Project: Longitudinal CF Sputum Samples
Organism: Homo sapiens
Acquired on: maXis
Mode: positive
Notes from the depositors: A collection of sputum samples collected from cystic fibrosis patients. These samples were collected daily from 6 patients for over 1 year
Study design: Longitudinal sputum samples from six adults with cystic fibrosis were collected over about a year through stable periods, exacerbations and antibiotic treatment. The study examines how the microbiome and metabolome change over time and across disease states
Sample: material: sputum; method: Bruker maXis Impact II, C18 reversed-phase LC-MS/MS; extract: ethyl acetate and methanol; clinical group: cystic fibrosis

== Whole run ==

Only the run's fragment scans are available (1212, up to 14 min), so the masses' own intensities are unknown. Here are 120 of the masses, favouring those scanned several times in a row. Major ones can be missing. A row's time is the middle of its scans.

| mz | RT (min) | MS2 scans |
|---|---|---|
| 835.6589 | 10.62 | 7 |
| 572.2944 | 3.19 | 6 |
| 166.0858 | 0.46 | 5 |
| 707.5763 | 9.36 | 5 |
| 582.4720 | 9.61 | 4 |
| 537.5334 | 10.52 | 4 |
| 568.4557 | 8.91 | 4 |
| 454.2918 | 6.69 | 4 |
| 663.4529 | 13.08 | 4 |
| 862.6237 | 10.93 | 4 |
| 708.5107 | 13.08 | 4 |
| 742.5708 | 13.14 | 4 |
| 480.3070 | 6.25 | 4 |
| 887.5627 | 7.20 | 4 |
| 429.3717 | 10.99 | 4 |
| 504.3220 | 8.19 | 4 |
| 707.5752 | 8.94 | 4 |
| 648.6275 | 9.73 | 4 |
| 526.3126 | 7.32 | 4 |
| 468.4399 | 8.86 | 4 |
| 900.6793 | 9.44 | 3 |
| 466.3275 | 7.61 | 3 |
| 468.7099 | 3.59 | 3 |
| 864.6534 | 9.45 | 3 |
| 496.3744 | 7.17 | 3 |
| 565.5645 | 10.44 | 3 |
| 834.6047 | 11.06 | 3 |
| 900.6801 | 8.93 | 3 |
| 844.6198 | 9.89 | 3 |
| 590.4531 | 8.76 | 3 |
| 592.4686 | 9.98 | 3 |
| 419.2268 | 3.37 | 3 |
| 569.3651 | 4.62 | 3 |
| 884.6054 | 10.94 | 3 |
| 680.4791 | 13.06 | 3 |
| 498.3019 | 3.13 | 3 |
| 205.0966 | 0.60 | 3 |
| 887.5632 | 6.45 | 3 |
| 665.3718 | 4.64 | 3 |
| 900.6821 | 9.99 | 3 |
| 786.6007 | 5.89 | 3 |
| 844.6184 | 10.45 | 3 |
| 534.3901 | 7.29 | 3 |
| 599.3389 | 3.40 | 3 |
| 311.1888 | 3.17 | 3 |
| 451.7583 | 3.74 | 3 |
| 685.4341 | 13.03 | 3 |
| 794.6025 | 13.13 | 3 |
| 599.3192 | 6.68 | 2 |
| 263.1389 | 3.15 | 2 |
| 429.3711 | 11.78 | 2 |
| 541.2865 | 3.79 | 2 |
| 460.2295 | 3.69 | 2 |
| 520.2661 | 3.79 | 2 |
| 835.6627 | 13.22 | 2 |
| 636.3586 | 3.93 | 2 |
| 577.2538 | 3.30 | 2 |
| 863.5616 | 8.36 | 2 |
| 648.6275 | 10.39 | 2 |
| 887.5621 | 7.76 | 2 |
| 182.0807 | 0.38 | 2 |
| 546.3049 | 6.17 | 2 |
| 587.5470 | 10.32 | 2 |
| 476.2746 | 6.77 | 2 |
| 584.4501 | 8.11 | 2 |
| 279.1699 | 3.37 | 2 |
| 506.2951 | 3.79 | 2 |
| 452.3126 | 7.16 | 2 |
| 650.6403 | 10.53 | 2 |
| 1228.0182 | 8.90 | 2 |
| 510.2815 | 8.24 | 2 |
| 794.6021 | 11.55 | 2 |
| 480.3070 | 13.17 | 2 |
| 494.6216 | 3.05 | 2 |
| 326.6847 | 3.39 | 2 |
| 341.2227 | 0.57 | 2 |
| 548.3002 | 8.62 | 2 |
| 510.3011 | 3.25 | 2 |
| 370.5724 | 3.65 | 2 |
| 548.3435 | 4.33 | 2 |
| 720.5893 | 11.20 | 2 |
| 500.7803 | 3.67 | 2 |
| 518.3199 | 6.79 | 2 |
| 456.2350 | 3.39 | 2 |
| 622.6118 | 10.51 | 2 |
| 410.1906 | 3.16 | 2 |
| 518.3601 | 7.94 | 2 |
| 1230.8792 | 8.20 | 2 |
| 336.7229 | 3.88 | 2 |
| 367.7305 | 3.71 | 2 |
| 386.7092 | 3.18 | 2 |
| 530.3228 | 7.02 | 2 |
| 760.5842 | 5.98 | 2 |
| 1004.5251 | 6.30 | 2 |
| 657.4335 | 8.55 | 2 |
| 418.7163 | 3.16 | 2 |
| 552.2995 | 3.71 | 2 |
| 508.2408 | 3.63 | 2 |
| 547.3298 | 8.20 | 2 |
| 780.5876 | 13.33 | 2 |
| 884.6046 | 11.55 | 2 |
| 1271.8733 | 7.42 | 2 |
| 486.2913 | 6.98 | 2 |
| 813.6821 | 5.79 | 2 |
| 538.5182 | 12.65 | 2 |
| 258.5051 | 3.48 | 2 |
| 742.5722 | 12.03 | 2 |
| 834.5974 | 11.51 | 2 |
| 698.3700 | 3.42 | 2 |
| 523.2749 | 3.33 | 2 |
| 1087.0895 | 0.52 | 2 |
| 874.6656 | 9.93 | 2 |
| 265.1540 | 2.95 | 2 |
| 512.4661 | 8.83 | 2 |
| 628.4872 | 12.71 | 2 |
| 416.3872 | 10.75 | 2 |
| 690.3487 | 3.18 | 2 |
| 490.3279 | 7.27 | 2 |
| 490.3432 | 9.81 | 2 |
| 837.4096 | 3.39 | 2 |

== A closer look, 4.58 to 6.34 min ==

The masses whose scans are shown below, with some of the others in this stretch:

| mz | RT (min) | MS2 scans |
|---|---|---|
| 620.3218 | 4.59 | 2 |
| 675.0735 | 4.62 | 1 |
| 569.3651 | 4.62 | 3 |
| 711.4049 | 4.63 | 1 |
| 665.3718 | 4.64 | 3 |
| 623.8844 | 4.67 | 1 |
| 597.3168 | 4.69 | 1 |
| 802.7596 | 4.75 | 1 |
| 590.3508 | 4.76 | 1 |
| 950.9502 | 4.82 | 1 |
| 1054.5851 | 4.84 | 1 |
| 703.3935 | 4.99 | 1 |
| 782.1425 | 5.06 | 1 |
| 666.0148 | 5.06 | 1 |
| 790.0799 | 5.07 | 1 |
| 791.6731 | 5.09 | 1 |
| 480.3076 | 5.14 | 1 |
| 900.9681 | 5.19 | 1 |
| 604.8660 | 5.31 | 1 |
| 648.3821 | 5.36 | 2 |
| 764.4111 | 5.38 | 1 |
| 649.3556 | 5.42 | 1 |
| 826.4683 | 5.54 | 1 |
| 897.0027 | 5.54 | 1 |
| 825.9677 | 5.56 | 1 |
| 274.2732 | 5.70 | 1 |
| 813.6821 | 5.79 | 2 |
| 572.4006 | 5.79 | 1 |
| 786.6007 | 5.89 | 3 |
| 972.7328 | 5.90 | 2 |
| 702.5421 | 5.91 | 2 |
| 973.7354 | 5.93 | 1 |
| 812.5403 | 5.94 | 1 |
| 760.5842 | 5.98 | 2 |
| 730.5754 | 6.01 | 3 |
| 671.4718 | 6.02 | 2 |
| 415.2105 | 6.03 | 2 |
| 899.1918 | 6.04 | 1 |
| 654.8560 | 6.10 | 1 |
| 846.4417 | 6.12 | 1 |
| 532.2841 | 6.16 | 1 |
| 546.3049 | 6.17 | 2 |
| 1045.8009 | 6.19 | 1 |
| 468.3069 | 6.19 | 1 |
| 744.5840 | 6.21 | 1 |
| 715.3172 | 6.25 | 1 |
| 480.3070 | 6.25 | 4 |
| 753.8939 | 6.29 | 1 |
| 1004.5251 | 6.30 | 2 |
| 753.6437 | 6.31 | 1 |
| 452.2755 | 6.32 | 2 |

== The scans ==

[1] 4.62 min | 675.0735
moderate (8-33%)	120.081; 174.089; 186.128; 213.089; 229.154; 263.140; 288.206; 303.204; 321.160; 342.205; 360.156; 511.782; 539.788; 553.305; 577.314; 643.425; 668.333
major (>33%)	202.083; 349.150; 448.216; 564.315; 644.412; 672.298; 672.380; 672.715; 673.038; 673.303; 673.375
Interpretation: By mass alone: 120.081 C8H10N+. Often a marker: 120.081 (phenylalanine immonium); isomers are possible.

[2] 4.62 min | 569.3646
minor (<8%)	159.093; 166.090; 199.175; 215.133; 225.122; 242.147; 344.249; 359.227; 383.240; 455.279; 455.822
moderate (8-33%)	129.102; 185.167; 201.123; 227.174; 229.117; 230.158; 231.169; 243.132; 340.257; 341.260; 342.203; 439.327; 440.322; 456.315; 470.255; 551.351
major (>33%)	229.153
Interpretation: Precursor loses C5H7NO3 to 440.322. Tentative composition C27H49N6O7+. A better scan would help confirm this.

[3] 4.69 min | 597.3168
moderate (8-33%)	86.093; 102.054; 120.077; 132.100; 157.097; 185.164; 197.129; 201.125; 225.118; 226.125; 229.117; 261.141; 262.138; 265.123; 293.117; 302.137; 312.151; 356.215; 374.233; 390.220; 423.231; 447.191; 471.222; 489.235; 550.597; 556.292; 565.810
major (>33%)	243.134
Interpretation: Tentative composition C33H45N2O8+. A better scan would help confirm this.

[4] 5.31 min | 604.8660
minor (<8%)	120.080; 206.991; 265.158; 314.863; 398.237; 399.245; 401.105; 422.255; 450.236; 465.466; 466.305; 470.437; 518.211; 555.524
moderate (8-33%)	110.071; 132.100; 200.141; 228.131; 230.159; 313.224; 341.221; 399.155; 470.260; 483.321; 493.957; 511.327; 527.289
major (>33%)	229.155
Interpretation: By mass alone: 110.071 C5H8N3+.

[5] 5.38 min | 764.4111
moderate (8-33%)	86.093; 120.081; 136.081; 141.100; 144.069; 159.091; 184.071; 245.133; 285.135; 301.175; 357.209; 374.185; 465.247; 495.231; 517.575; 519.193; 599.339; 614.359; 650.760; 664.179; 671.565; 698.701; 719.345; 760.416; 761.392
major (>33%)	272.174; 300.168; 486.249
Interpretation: C43H54N7O6+; most likely C43H53N7O6 as [M+H]+. No structure assigned.
Candidates for C43H53N7O6 [M+H]+, with the chance of each: 16% CC(C)CC(NC(=O)C(CC(C)C)NC(=O)C(Cc1c[nH]c2ccccc12)NC(=O)C(Cc1ccccc1)NC(=O)C(N)Cc1c[nH]c2ccccc12)C(=O)O; 11% CCC(C)C(NC(=O)C(N)Cc1c[nH]c2ccccc12)C(=O)NC(Cc1c[nH]c2ccccc12)C(=O)NC(CC(C)C)C(=O)NC(Cc1ccccc1)C(=O)O (in silico); 73% other

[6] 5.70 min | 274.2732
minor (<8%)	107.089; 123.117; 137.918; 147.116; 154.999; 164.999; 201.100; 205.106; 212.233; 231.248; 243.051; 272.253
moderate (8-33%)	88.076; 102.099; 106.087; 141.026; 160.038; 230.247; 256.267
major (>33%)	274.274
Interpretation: The ion is C16H36NO2+.

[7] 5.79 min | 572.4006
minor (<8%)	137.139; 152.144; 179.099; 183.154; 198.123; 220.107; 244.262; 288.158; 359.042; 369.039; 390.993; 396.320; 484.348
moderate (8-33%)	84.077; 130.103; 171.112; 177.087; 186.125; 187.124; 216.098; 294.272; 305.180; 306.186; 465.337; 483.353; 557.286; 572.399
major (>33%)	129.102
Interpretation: Tentative composition C28H54N5O7+.

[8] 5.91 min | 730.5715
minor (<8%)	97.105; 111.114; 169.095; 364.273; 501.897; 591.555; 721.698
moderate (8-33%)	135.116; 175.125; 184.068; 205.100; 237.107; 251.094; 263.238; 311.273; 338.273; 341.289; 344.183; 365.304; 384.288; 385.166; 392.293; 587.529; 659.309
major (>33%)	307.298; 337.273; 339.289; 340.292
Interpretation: Tentative composition C41H81NO7P+.

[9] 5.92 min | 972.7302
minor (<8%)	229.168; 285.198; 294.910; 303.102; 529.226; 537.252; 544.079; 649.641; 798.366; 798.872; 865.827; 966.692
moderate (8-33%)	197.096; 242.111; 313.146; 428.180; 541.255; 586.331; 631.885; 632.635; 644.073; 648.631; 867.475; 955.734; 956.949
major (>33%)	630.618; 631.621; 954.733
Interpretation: C54H102NO13+; most likely C54H101NO13 as [M+H]+. No structure assigned.

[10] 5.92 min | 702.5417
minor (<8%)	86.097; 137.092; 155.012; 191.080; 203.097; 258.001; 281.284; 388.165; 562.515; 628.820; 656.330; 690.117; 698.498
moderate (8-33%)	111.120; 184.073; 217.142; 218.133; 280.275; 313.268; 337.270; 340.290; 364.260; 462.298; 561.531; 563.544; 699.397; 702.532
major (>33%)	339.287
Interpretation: The ion is C39H77NO7P+.

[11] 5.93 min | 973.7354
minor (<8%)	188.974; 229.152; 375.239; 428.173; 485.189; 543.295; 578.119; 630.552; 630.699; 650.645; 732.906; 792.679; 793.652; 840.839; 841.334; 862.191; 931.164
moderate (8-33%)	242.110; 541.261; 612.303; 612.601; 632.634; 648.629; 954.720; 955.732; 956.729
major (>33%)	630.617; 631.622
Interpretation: Likely the lipid Hex2Cer 42:2;O2 (C54H101NO13, [M+H]+). The selected precursor is its M+1 isotope peak.

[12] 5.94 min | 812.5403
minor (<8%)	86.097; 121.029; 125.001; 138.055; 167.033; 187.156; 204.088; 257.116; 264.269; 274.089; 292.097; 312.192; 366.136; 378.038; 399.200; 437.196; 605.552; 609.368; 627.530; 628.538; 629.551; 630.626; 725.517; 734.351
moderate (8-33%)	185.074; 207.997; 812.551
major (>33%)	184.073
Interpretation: C44H79NO10P+; most likely C44H78NO10P as [M+H]+. No structure assigned. A better scan would help confirm this.

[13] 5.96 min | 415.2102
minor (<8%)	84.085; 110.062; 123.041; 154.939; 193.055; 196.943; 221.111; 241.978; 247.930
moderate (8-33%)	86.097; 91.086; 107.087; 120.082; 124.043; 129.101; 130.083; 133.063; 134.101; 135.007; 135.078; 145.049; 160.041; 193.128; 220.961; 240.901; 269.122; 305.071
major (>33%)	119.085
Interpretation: By mass alone: 145.049 C6H9O4+, 119.085 C9H11+, 86.097 C5H12N+. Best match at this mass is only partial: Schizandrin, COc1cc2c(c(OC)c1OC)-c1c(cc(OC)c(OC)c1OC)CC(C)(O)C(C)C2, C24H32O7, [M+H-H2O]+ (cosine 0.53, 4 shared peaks).

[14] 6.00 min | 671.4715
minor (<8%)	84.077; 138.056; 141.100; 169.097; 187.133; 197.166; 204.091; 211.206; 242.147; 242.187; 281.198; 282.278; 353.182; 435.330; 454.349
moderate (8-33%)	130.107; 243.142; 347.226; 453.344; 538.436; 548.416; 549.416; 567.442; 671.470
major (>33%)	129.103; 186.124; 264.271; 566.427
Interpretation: C33H63N6O8+; most likely C33H62N6O8 as [M+H]+. No structure assigned.

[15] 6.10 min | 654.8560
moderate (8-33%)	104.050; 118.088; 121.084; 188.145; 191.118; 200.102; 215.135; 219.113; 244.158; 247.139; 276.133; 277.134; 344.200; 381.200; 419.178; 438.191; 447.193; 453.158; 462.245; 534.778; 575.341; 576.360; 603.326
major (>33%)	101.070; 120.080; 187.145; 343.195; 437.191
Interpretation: By mass alone: 120.080 C8H10N+, 104.050 C7H6N+. Often a marker: 120.080 (phenylalanine immonium); isomers are possible.

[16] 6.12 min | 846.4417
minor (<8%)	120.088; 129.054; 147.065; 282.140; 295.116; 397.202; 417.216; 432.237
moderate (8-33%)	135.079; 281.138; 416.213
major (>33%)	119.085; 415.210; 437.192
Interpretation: Tentative composition C48H64NO12+. This ion alone may not settle the call.

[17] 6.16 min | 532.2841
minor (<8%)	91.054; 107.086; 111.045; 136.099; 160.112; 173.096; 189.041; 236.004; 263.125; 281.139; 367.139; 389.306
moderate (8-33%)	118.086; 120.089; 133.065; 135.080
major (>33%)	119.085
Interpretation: By mass alone: 135.080 C9H11O+, 119.085 C9H11+, 118.086 C5H12NO2+.

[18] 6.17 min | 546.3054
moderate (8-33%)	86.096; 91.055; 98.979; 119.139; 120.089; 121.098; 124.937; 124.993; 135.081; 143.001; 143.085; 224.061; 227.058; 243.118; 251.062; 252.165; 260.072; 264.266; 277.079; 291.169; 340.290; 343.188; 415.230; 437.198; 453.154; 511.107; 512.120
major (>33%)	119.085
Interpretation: By mass alone: 143.085 C11H11+, 119.085 C9H11+, 86.096 C5H12N+. Often a marker: 86.096 (leucine or isoleucine immonium); isomers are possible.

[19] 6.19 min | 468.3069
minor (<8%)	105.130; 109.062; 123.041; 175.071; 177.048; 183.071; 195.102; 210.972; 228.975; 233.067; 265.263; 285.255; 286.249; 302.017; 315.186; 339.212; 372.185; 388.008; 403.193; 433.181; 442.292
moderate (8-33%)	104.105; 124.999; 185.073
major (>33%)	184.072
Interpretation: The ion is C22H47NO7P+. A better scan would help confirm this.

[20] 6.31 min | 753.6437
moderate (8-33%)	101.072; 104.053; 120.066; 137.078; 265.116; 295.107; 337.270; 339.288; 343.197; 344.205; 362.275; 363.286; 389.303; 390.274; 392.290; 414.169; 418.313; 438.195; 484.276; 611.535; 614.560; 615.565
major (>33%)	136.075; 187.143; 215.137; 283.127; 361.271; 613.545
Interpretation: By mass alone: 136.075 C8H10NO+, 120.066 C4H10NO3+. Often a marker: 136.075 (tyrosine immonium); isomers are possible.

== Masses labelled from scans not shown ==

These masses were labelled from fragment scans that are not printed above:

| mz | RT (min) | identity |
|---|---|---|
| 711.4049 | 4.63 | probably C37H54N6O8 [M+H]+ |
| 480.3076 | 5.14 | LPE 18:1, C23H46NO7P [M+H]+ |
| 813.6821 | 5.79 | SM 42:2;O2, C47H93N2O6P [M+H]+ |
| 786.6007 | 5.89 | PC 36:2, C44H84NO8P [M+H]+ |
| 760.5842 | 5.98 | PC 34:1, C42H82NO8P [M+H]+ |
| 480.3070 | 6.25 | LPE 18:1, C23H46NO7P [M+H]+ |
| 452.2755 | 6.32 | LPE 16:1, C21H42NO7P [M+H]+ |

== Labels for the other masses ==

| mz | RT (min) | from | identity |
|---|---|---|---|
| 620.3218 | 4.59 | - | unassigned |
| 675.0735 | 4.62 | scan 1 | unassigned |
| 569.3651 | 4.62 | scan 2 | tentatively C27H49N6O7+ |
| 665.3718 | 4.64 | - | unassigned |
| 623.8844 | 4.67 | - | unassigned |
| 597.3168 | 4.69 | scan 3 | tentatively C33H45N2O8+ |
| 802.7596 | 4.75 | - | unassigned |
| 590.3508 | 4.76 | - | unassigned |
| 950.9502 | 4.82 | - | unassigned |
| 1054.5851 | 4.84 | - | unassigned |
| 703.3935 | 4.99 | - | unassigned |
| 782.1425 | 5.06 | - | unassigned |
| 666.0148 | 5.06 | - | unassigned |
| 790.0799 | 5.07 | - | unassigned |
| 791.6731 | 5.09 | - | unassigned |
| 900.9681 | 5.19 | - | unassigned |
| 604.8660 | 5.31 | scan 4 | unassigned |
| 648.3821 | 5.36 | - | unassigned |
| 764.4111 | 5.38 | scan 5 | probably C43H53N7O6 [M+H]+ |
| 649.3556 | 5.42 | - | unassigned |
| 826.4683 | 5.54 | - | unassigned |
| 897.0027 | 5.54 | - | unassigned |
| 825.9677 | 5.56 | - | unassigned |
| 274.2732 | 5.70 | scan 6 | probably C16H36NO2+ |
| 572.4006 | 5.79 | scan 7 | tentatively C28H54N5O7+ |
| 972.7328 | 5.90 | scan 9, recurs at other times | probably C54H101NO13 [M+H]+ (perhaps background, or a peak's tail) |
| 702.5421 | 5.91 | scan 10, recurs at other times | probably C39H77NO7P+ (perhaps background, or a peak's tail) |
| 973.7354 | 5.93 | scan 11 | perhaps an isotope peak of C54H102NO13+ |
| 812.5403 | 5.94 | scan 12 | probably C44H78NO10P [M+H]+ |
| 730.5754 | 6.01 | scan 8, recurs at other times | tentatively C41H81NO7P+ (perhaps background, or a peak's tail) |
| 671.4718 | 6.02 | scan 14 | probably C33H62N6O8 [M+H]+ |
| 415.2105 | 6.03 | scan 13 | unassigned |
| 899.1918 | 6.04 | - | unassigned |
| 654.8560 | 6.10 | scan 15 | unassigned |
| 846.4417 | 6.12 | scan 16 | tentatively C48H64NO12+ |
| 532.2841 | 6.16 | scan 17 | unassigned |
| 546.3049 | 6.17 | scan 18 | unassigned |
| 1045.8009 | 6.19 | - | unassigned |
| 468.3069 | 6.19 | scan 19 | probably C22H47NO7P+ |
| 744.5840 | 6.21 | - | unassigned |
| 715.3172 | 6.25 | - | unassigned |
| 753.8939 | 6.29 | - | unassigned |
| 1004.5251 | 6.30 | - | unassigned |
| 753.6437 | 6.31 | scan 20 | unassigned |